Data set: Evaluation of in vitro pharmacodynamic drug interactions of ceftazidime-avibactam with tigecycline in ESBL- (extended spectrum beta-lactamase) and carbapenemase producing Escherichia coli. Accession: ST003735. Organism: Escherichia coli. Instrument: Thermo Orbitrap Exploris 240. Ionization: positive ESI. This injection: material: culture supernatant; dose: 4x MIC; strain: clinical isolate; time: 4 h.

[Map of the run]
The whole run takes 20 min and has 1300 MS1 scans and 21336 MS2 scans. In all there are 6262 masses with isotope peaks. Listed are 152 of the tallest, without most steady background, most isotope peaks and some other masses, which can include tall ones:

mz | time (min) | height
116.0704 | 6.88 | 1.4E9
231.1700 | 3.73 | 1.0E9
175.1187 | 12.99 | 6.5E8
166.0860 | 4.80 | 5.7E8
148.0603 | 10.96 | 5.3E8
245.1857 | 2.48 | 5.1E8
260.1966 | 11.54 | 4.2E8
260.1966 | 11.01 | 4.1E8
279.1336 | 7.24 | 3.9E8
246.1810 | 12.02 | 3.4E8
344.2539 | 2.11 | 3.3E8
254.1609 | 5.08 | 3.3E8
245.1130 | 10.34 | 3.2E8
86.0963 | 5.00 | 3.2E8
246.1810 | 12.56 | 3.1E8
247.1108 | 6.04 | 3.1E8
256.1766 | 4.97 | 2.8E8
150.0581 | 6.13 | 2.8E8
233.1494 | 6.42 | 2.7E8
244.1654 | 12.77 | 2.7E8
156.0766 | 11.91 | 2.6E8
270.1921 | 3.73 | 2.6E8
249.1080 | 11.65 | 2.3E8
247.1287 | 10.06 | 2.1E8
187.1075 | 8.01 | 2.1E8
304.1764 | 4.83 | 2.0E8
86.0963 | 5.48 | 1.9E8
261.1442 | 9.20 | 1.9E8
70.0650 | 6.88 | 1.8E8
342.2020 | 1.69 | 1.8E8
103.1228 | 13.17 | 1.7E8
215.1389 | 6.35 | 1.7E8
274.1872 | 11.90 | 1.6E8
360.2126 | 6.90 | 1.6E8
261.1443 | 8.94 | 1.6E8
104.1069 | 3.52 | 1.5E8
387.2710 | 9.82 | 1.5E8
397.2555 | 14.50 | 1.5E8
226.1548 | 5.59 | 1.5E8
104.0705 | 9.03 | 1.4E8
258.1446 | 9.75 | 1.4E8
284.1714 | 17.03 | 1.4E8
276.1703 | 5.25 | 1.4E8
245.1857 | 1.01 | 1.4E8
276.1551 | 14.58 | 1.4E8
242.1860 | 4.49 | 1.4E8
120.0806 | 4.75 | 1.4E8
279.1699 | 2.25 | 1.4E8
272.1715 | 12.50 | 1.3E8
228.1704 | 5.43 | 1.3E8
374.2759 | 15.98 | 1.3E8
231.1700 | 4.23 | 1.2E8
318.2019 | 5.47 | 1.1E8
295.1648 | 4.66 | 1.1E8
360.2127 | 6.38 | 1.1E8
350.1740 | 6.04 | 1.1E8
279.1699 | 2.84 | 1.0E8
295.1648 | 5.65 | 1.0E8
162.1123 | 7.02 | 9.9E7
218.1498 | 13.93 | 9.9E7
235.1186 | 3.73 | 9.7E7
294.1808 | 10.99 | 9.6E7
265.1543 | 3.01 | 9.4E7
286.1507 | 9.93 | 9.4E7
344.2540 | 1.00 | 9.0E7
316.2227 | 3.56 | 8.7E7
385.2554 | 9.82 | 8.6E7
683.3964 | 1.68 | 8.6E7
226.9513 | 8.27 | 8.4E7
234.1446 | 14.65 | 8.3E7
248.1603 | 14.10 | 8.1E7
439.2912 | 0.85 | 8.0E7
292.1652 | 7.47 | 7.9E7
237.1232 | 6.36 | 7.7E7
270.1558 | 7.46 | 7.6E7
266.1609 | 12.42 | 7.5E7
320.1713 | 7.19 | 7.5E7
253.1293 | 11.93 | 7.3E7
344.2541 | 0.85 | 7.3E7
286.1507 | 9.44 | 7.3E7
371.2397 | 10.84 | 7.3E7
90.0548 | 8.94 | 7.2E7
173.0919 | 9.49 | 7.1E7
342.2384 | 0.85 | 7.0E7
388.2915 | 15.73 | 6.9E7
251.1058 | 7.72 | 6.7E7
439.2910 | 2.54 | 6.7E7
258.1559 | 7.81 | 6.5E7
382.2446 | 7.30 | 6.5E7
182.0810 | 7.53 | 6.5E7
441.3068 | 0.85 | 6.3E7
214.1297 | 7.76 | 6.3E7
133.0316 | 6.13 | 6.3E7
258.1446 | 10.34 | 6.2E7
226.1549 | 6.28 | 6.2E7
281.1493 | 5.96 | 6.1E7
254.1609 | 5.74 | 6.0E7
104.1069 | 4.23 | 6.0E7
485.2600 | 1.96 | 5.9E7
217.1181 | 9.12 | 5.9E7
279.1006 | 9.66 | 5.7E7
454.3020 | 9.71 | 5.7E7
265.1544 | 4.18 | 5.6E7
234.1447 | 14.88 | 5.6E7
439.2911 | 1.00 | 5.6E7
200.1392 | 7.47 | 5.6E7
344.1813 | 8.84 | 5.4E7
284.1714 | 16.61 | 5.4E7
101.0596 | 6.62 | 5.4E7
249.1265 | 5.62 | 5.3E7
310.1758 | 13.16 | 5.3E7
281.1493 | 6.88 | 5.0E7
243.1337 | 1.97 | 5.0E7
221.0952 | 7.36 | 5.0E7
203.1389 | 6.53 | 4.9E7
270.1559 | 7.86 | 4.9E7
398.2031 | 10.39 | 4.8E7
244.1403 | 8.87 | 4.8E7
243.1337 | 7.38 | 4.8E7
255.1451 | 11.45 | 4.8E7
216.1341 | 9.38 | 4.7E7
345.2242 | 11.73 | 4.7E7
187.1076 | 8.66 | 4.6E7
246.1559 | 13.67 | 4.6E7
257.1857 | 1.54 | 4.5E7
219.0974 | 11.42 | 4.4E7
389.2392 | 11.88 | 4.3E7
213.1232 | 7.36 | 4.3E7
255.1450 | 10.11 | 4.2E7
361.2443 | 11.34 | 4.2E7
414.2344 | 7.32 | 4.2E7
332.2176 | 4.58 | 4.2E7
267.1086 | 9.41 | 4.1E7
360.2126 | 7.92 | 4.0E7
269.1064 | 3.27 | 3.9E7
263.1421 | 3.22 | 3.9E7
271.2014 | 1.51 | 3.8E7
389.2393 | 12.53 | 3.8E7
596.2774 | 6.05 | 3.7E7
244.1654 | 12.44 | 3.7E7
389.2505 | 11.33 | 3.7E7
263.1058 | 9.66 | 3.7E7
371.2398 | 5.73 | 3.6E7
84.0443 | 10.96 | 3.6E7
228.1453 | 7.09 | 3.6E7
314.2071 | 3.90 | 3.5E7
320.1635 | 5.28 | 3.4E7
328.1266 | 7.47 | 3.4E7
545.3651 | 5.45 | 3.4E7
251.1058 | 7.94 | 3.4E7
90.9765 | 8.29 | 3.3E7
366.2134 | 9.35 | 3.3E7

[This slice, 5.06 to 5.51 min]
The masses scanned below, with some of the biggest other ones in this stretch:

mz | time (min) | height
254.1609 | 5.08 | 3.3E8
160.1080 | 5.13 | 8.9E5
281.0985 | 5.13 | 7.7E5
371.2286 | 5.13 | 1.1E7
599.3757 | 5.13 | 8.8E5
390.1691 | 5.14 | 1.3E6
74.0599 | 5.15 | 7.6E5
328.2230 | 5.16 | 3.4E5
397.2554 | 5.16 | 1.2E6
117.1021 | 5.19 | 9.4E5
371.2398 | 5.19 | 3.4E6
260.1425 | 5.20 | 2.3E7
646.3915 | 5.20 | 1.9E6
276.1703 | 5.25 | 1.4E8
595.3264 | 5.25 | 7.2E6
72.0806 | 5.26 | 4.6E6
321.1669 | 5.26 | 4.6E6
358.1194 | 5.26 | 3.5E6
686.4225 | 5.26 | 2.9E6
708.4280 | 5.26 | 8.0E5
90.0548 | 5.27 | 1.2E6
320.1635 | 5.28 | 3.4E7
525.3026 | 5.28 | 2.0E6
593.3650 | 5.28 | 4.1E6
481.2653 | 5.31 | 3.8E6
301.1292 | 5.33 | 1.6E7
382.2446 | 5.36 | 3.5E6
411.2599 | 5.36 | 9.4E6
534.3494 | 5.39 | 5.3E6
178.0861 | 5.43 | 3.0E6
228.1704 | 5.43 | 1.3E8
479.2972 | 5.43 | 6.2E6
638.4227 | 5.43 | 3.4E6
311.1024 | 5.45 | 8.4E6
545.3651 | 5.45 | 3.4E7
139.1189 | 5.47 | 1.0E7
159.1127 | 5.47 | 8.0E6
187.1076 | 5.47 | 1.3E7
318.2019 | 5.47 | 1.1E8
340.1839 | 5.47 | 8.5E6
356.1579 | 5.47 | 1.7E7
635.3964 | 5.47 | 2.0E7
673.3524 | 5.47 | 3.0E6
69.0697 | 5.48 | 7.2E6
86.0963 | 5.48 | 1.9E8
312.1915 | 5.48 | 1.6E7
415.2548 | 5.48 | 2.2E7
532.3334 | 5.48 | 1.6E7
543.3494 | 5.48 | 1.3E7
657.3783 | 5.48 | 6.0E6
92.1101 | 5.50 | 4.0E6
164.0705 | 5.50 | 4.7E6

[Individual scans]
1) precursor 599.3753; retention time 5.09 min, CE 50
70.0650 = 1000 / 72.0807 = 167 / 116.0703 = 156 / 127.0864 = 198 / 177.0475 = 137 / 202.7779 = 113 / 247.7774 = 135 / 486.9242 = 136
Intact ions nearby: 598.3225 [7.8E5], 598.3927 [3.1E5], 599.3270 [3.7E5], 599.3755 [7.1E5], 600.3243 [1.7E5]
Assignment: Best ion formula, uncertain: C28H51N6O8+. Confidence 0.72.
Peak assignments: 70.0650 = C4H8N+; 72.0807 = C4H10N+; 116.0703 = C5H10NO2+; 127.0864 = C6H11N2O+

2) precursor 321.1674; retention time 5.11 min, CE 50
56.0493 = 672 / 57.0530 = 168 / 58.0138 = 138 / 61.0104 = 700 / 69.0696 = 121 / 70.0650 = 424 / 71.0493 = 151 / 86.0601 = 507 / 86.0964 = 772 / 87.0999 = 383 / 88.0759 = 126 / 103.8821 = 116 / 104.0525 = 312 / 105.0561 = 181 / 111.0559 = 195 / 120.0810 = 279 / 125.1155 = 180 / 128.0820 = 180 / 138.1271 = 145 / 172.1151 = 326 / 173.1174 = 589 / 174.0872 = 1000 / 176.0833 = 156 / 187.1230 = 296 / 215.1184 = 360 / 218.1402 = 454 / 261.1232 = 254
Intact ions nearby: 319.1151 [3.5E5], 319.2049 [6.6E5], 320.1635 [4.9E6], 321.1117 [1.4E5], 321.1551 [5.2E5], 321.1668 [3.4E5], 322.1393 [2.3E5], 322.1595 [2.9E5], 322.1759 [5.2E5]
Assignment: Ion C13H26N3O4S+, likely [M+H]+ of C13H25N3O4S; structure open. Confidence 0.87. Likely class: Carboxylic acids and derivatives. The selected precursor is its M+1 isotope peak. The spectrum may be mixed.

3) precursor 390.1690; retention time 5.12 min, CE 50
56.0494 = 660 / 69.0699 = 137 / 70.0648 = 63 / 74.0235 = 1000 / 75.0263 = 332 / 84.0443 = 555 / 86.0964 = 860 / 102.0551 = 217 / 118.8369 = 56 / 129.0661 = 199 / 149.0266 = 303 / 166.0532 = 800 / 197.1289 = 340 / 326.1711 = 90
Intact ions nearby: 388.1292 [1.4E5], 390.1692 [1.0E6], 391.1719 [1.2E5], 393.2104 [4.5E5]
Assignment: Ion C16H28N3O6S+, likely [M+H]+ of C16H27N3O6S; structure open. Confidence 0.74.
Possible structures for C16H27N3O6S [M+H]+ (probability): CCC(C)C(NC(=O)C1CCC(=O)N1)C(=O)NC(CCS(C)=O)C(=O)O (in silico), p=11%; CC(C)CC(NC(=O)C1CCC(=O)N1)C(=O)NC(CCS(C)=O)C(=O)O (in silico), p=3%; none of these, p=86%
Peak assignments: 56.0494 = C3H6N+; 69.0699 = C5H9+; 70.0648 = C4H8N+; 74.0235 = C2H4NO2+; 84.0443 = C4H6NO+; 86.0964 = C5H12N+; 102.0551 = C4H8NO2+; 129.0661 = C5H9N2O2+; 149.0266 = C5H9O3S+; 166.0532 = C5H12NO3S+; 197.1289 = C10H17N2O2+ (C6H11NO4S lost); 326.1711 = C15H24N3O5+ (CH4OS lost)

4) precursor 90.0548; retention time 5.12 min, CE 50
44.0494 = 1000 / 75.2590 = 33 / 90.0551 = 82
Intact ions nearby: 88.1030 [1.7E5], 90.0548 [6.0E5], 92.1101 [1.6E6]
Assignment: Composition C3H8NO2+; not identified further. A better scan would help confirm this. Confidence 0.98.
Possible structures for C3H7NO2 [M+H]+ (probability): Alanine, CC(N)C(=O)O, p=23%; Sarcosine, CNCC(=O)O, p=3%; beta-Alanine, NCCC(=O)O, p=3%; none of these, p=71%
Peak assignments: 44.0494 = C2H6N+ (CH2O2 lost); 90.0551 = precursor

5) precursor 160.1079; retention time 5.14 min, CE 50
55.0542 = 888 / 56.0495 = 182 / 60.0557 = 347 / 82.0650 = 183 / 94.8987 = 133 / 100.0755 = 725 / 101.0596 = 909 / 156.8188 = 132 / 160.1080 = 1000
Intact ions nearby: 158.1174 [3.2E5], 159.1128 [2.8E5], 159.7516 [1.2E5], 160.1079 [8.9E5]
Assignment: Ion C6H14N3O2+, likely [M+H]+ of C6H13N3O2; structure open. Confidence 0.98.
Possible structures for C6H13N3O2 [M+H]+ (probability): delta-guanidinovaleric acid, N=C(N)NCCCCC(=O)O, p=31%; none of these, p=69%
Peak assignments: 55.0542 = C4H7+ (C2H7N3O2 lost); 56.0495 = C3H6N+ (C3H8N2O2 lost); 82.0650 = C5H8N+ (CH6N2O2 lost); 100.0755 = C5H10NO+ (CH4N2O lost); 101.0596 = C5H9O2+ (CH5N3 lost); 160.1080 = precursor

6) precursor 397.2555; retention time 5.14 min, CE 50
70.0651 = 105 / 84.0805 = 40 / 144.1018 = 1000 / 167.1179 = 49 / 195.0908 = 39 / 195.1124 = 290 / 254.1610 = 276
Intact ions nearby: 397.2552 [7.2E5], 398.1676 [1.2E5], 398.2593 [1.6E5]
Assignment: Best ion formula, uncertain: C18H33N6O4+. Confidence 0.68.
Peak assignments: 70.0651 = C4H8N+; 84.0805 = C5H10N+; 144.1018 = C7H14NO2+; 167.1179 = C9H15N2O+; 195.1124 = C10H15N2O2+; 254.1610 = C11H20N5O2+ (C7H13NO2 lost)

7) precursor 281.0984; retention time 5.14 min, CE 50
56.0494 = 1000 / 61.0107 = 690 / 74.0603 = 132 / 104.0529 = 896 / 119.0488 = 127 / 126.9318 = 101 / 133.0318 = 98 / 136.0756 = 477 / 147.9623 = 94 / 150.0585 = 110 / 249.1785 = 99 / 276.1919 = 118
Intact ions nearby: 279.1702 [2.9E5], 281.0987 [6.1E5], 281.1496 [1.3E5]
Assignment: [M+H]+ of C10H20N2O3S2; probably H-met-met-oh, CSCCC(N)C(=O)NC(CCSC)C(=O)O or a near isomer. Confidence 0.73.
Peak assignments: 56.0494 = C3H6N+; 61.0107 = C2H5S+; 74.0603 = C3H8NO+; 104.0529 = C4H10NS+ (C6H11NO3S lost); 119.0488 = C8H7O+; 133.0318 = C5H9O2S+ (C5H12N2OS lost); 136.0756 = C8H10NO+; 150.0585 = C5H12NO2S+ (C5H9NOS lost)

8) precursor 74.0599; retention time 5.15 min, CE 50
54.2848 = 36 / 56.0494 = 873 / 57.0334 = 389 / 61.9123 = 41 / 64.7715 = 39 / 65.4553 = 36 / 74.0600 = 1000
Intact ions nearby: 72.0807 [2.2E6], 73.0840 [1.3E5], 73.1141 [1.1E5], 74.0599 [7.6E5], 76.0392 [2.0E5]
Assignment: Ion C3H8NO+, likely [M+H]+ of C3H7NO; structure open. Confidence 0.81.
Possible structures for C3H7NO [M+H]+ (probability): 2-aminoprop-2-en-1-ol, C=C(N)CO, p=28%; Propanamide, CCC(N)=O, p=13%; Aminoacetone, CC(=O)CN, p=9%; N-Methylacetamide, CNC(C)=O, p=8%; none of these, p=42%
Peak assignments: 56.0494 = C3H6N+ (H2O lost); 57.0334 = C3H5O+ (NH3 lost); 74.0600 = precursor

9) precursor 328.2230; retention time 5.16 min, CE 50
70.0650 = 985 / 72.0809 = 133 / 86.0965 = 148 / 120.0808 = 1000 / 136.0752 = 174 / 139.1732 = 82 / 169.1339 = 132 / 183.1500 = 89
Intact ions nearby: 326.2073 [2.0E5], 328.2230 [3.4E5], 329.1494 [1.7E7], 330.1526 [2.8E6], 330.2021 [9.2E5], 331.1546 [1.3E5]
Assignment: Ion C16H30N3O4+, likely [M+H]+ of C16H29N3O4; structure open. Confidence 0.94.
Peak assignments: 70.0650 = C4H8N+; 72.0809 = C4H10N+; 86.0965 = C5H12N+; 120.0808 = C8H10N+; 136.0752 = C8H10NO+ (C8H20N2O3 lost); 169.1339 = C9H17N2O+ (C7H13NO3 lost); 183.1500 = C10H19N2O+ (C6H11NO3 lost)

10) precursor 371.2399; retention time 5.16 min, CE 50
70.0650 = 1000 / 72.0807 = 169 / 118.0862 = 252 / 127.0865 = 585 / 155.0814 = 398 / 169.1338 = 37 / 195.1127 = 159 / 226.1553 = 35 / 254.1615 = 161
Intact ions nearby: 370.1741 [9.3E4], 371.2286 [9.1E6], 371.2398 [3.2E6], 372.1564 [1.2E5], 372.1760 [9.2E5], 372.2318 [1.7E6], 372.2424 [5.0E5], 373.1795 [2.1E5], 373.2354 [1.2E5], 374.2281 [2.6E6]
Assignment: Ranked ion formulas (unconfirmed): C16H31N6O4+ 0.59. Top candidate: [M+H]+ of C16H30N6O4. If C16H31N6O4+: fragments: 254.1615 C11H20N5O2+, 195.1127 C10H15N2O2+, 155.0814 C7H11N2O2+, 127.0865 C6H11N2O+, 118.0862 C5H12NO2+, 72.0807 C4H10N+, 70.0650 C4H8N+. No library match. The spectrum may be mixed.

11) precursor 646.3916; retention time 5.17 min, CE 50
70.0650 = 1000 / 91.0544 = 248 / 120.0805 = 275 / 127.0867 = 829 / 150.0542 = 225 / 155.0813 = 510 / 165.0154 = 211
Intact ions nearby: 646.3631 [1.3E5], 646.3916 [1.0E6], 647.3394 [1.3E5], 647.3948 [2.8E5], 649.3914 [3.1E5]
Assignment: Composition C32H52N7O7+; not identified further. Confidence 0.90.
Peak assignments: 70.0650 = C4H8N+; 91.0544 = C7H7+; 120.0805 = C8H10N+; 127.0867 = C6H11N2O+; 150.0542 = C8H8NO2+; 155.0813 = C7H11N2O2+

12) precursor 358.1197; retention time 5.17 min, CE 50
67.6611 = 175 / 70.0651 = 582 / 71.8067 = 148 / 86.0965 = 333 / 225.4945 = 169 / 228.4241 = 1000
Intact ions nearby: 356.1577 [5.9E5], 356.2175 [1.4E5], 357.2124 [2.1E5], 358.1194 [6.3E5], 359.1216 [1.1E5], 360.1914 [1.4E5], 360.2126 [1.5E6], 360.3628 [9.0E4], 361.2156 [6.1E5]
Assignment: Composition C13H25KN3O4S+; not identified further. This ion alone may not settle the call. Much of the strong signal is not assigned to this ion.

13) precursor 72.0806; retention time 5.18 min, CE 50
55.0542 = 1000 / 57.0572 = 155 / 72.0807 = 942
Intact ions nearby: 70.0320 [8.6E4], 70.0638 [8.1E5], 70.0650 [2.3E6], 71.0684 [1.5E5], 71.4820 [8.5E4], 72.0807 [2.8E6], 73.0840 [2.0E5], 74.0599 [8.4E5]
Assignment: Composition C4H10N+; not identified further. Confidence 1.00.
Peak assignments: 55.0542 = C4H7+ (NH3 lost); 72.0807 = precursor

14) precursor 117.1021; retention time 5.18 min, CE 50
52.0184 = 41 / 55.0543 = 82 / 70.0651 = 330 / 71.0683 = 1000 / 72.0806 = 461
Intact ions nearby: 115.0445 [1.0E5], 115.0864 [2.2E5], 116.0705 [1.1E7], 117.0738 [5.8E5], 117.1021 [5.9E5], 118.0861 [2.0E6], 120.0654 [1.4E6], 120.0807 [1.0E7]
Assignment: Composition C5H13N2O+; not identified further. Much of the strong signal is not assigned to this ion.

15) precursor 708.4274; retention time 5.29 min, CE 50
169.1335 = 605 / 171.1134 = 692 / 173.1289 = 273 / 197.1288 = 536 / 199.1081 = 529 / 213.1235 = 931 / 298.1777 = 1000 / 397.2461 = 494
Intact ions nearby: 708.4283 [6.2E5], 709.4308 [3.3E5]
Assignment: Ion C34H58N7O9+, likely [M+H]+ of C34H57N7O9; structure open. Confidence 0.93. Likely class: Polypeptides.
Possible structures for C34H57N7O9 [M+H]+ (probability): CC(C)C(NC(=O)C(NC(=O)C1CCCN1C(=O)C(N)C(C)O)C(C)C)C(=O)NC(C(=O)N1CCCC1C(=O)N1CCCC1C(=O)O)C(C)C, p=45%; none of these, p=55%
Peak assignments: 169.1335 = C9H17N2O+; 171.1134 = C8H15N2O2+; 173.1289 = C8H17N2O2+; 197.1288 = C10H17N2O2+; 199.1081 = C9H15N2O3+; 213.1235 = C10H17N2O3+; 298.1777 = C15H20N7+

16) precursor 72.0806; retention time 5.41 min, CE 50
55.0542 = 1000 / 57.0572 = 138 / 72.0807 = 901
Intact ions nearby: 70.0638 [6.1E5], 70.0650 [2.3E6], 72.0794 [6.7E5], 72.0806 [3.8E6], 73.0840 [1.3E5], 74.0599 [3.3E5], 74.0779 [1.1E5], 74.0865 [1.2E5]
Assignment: Composition C4H10N+; not identified further. Confidence 1.00.
Peak assignments: 55.0542 = C4H7+ (NH3 lost); 72.0807 = precursor

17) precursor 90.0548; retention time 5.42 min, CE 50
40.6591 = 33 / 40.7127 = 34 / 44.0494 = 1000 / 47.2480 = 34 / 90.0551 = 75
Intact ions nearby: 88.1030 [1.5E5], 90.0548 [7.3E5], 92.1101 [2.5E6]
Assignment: Ion C3H8NO2+, likely [M+H]+ of C3H7NO2; structure open. A better scan would help confirm this. Confidence 0.71.
Possible structures for C3H7NO2 [M+H]+ (probability): Alanine, CC(N)C(=O)O, p=31%; beta-Alanine, NCCC(=O)O, p=4%; Sarcosine, CNCC(=O)O, p=4%; none of these, p=61%
Peak assignments: 44.0494 = C2H6N+ (CH2O2 lost); 90.0551 = precursor

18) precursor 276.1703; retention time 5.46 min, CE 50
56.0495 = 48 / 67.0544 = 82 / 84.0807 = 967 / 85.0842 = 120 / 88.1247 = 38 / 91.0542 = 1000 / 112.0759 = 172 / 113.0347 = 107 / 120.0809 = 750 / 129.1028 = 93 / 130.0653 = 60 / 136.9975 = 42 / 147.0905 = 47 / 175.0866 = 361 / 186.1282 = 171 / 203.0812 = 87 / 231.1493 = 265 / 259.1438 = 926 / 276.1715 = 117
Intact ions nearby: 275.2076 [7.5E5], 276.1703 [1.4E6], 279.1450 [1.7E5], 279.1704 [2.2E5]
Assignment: Ion C15H22N3O2+, likely [M+H]+ of C15H21N3O2; structure open. Confidence 0.97.
Possible structures for C15H21N3O2 [M+H]+ (probability): 3-(4-aminobutyl)-6-benzylpiperazine-2,5-dione, NCCCCC1NC(=O)C(Cc2ccccc2)NC1=O, p=17%; CC(C)(N)CC1NC(=O)C(Cc2ccccc2)NC1=O (in silico), p=5%; none of these, p=78%
Peak assignments: 56.0495 = C3H6N+; 67.0544 = C5H7+; 84.0807 = C5H10N+ (C10H12N2O2 lost); 91.0542 = C7H7+ (C8H15N3O2 lost); 112.0759 = C6H10NO+ (C9H12N2O lost); 113.0347 = C4H5N2O2+ (C11H17N lost); 120.0809 = C8H10N+ (C7H12N2O2 lost); 129.1028 = C6H13N2O+ (C9H9NO lost); 130.0653 = C9H8N+ (C6H14N2O2 lost); 175.0866 = C10H11N2O+ (C5H11NO lost); 186.1282 = C13H16N+ (C2H6N2O2 lost); 203.0812 = C11H11N2O2+ (C4H11N lost); 231.1493 = C14H19N2O+ (CH3NO lost); 259.1438 = C15H19N2O2+ (NH3 lost); 276.1715 = precursor

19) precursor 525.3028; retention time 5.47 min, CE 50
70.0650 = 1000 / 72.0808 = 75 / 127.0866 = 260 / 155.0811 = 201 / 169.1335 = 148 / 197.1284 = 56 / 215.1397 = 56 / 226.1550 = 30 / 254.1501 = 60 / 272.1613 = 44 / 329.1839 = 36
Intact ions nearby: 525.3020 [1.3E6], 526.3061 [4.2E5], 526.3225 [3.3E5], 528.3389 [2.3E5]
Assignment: Ion C24H41N6O7+, likely [M+H]+ of C24H40N6O7; structure open. Confidence 0.98. Likely class: Polypeptides.
Possible structures for C24H40N6O7 [M+H]+ (probability): CC(C)C(NC(=O)C1CCCN1C(=O)CNC(=O)C(NC(=O)C1CCCN1C(=O)CN)C(C)C)C(=O)O (in silico), p=18%; none of these, p=82%
Peak assignments: 70.0650 = C4H8N+; 72.0808 = C4H10N+; 127.0866 = C6H11N2O+; 155.0811 = C7H11N2O2+; 169.1335 = C9H17N2O+; 197.1284 = C10H17N2O2+; 215.1397 = C10H19N2O3+; 254.1501 = C12H20N3O3+

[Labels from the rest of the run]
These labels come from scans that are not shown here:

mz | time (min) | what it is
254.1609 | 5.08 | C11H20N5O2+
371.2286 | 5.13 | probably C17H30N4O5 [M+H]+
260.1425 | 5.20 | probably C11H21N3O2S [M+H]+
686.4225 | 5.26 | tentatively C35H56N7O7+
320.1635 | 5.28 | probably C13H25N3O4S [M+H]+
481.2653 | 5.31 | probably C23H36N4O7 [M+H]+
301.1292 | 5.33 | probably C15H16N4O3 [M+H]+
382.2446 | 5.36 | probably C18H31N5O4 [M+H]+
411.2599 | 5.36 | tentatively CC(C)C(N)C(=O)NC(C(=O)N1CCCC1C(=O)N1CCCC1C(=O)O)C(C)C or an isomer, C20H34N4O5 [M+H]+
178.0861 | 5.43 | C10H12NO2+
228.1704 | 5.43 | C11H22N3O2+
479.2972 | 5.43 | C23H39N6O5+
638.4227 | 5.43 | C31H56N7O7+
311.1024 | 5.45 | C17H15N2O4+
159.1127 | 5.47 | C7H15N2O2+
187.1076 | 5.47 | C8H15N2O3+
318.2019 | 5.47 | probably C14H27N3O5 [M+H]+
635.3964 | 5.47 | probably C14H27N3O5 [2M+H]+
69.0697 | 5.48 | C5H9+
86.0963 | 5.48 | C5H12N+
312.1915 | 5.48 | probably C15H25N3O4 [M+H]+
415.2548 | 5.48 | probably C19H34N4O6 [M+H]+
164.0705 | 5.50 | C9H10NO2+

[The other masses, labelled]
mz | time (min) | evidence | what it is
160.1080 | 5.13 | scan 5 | probably C6H13N3O2 [M+H]+
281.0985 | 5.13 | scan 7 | likely H-met-met-oh or an isomer, C10H20N2O3S2 [M+H]+
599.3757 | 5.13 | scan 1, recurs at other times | tentatively C28H51N6O8+ (perhaps background, or a peak's tail)
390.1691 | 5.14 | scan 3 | probably C16H27N3O6S [M+H]+
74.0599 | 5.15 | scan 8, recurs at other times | probably C3H7NO [M+H]+ (perhaps background, or a peak's tail)
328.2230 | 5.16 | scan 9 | probably C16H29N3O4 [M+H]+
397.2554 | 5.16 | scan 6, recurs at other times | tentatively C18H33N6O4+ (perhaps background, or a peak's tail)
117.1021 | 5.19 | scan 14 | probably C5H13N2O+ (the spectrum may be mixed)
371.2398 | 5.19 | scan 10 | no label
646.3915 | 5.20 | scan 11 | C32H52N7O7+
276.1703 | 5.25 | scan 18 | probably C15H21N3O2 [M+H]+
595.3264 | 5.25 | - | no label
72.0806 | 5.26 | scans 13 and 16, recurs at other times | C4H10N+ (perhaps background, or a peak's tail)
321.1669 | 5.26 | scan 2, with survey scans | probably an isotope peak of 320.1635
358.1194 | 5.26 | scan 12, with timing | probably [M+K]+ of the molecule that gives 320.1635 (C13H25N3O4S)
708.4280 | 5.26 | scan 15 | probably C34H57N7O9 [M+H]+
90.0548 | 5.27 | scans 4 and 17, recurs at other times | probably C3H7NO2 [M+H]+ (perhaps background, or a peak's tail)
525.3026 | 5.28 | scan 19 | probably C24H40N6O7 [M+H]+
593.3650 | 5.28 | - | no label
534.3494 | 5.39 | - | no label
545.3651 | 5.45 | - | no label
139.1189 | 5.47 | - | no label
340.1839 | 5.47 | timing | probably [M+Na]+ of the molecule that gives 318.2019 (C14H27N3O5)
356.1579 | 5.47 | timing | probably [M+K]+ of the molecule that gives 318.2019 (C14H27N3O5)
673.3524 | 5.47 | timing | probably [2M+K]+ of the molecule that gives 318.2019 (C14H27N3O5)
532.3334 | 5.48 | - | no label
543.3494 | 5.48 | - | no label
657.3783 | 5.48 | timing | probably [2M+Na]+ of the molecule that gives 318.2019 (C14H27N3O5)
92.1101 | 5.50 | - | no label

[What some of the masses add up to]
- At 5.28 min, 2 masses probably come from one molecule, C13H25N3O4S: 320.1635 [M+H]+ and 358.1194 [M+K]+.
- At 5.47 min, 5 masses probably come from one molecule, C14H27N3O5: 318.2019 [M+H]+, 340.1839 [M+Na]+, 356.1579 [M+K]+, 657.3783 [2M+Na]+ and 673.3524 [2M+K]+.